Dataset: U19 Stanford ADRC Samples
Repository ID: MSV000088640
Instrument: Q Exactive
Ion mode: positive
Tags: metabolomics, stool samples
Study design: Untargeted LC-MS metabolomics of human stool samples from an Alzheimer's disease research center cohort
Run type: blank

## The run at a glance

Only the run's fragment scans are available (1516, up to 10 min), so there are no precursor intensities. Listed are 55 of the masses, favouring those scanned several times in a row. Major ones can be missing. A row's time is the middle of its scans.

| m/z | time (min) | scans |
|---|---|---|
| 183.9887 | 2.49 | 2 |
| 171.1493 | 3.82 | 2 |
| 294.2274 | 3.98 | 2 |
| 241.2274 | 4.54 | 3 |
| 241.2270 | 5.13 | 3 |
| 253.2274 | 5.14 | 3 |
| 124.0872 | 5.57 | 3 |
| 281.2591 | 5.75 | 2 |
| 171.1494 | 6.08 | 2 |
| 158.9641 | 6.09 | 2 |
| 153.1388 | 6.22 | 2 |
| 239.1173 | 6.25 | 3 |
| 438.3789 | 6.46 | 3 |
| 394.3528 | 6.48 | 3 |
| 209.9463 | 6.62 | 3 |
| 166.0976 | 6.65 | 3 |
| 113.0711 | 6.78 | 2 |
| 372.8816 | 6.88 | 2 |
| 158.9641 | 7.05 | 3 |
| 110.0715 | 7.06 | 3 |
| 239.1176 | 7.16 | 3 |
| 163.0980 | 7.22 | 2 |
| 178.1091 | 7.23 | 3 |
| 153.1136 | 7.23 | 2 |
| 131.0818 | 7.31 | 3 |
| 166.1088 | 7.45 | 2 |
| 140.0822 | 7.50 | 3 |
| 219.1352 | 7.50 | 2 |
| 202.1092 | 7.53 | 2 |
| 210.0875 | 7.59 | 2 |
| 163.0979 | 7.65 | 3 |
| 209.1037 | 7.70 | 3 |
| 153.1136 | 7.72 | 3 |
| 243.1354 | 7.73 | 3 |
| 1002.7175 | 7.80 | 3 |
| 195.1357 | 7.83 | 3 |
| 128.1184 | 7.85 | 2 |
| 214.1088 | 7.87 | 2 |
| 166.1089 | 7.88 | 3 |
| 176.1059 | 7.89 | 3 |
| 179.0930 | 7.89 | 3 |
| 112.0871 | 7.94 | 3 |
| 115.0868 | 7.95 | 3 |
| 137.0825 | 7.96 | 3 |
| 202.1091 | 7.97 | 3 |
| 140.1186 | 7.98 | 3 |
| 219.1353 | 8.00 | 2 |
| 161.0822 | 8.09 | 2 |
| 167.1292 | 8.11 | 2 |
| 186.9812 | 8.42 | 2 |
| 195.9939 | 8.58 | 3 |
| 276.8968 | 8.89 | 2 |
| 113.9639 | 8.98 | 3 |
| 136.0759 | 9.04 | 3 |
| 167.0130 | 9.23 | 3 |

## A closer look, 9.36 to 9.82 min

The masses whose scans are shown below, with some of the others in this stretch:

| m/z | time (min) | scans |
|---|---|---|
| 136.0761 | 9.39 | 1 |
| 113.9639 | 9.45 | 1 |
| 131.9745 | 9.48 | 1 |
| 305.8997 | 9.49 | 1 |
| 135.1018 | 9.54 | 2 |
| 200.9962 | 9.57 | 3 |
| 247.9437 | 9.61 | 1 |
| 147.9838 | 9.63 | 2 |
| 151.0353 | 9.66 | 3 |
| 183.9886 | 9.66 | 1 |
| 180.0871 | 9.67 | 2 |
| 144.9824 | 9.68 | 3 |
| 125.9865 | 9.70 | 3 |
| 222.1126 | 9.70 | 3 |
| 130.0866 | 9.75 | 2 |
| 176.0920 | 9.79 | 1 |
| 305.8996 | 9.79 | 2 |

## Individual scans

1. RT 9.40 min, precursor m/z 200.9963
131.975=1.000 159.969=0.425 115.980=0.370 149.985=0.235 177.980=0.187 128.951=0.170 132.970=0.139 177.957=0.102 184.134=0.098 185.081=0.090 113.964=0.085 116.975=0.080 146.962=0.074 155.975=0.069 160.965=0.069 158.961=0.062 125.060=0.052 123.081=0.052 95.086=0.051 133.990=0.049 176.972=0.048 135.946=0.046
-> Likely inorganic or metal-containing ion.

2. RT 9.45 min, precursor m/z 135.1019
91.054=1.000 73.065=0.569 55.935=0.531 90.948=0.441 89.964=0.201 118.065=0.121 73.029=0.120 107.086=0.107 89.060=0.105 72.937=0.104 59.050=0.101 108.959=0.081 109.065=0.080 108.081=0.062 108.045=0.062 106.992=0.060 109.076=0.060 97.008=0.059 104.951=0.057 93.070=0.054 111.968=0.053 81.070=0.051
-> The ion is C6H15O3+. This scan alone may not settle the call. Much of the strong signal is not assigned to this ion.

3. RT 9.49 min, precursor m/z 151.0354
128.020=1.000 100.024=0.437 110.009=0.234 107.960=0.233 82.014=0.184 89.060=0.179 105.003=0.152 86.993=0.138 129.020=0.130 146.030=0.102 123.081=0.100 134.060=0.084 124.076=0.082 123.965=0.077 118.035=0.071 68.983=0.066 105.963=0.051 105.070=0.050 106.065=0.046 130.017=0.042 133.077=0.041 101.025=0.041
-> Likely magnesium adduct ion: MgC5H7N2O2+.

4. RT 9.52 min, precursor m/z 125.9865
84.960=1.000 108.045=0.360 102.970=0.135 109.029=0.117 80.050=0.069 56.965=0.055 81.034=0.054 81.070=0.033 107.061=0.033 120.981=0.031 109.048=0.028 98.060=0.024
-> Likely calcium adduct ion: CaC3H4NO2+.

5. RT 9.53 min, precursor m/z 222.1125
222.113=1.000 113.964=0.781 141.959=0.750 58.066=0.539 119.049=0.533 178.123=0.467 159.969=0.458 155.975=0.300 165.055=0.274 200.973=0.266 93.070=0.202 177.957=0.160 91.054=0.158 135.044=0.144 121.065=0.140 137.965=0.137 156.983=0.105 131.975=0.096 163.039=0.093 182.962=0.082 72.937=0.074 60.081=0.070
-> Best ion formula, uncertain: C12H16NO3+.

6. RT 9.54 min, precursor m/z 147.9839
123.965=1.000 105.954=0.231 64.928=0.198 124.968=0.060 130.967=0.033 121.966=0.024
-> Likely inorganic or metal-containing ion.

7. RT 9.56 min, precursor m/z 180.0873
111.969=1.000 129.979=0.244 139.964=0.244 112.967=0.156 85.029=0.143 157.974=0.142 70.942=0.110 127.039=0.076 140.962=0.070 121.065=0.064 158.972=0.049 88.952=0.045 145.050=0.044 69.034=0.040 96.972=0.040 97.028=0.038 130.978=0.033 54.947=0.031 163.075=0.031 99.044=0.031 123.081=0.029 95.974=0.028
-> The ion is C6H14NO5+. This scan alone may not settle the call. Much of the strong signal is not assigned to this ion.

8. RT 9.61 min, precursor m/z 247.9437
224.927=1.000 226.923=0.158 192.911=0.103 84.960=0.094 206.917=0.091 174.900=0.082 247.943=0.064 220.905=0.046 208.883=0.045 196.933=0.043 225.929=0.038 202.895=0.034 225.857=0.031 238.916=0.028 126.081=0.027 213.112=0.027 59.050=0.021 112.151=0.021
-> Likely inorganic or metal-containing ion.

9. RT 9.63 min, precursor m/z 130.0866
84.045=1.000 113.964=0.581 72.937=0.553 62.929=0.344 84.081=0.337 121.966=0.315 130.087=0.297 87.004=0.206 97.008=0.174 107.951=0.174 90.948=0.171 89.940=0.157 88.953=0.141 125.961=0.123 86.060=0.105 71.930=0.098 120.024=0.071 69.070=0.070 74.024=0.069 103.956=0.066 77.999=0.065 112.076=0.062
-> Likely formula C6H11NO2 ([M+H]+, ion C6H12NO2+). Much of the strong signal is not assigned to this ion.

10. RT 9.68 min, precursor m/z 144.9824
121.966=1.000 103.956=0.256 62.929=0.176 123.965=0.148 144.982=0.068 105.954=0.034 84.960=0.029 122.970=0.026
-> Likely inorganic or metal-containing ion.

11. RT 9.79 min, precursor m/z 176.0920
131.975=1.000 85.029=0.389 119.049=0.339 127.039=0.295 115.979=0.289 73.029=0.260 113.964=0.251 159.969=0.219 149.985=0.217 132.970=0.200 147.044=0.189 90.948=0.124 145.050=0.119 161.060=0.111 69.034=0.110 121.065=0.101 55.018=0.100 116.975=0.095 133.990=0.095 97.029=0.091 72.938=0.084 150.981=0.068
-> Neutral losses: CH5N to 145.050, C3H9NO2 to 85.029. Small ions: 85.029 C4H5O2+, 73.029 C3H5O2+, 69.034 C4H5O+, 55.018 C3H3O+.

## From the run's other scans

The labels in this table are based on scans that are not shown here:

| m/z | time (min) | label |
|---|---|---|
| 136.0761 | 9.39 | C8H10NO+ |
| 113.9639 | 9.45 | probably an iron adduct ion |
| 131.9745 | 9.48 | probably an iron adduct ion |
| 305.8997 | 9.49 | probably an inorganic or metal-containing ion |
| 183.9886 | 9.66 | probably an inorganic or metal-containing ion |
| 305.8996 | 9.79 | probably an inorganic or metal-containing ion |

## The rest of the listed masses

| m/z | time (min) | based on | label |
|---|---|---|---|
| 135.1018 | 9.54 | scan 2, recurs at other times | probably C6H15O3+ (the spectrum may be mixed) (perhaps background, or a peak's tail) |
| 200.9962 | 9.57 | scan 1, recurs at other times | probably an inorganic or metal-containing ion (perhaps background, or a peak's tail) |
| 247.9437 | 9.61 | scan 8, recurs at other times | probably an inorganic or metal-containing ion (perhaps background, or a peak's tail) |
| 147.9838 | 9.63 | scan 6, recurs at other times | probably an inorganic or metal-containing ion (perhaps background, or a peak's tail) |
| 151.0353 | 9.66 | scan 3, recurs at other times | probably a magnesium adduct ion (perhaps background, or a peak's tail) |
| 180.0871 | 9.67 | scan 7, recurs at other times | probably C6H14NO5+ (the spectrum may be mixed) (perhaps background, or a peak's tail) |
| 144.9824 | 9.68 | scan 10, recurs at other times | probably an inorganic or metal-containing ion (perhaps background, or a peak's tail) |
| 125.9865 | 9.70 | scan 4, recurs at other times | probably a calcium adduct ion (perhaps background, or a peak's tail) |
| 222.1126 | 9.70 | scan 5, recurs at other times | tentatively C12H16NO3+ (perhaps background, or a peak's tail) |
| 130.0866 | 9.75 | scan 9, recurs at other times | probably C6H11NO2 [M+H]+ (the spectrum may be mixed) (perhaps background, or a peak's tail) |
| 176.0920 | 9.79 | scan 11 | unassigned |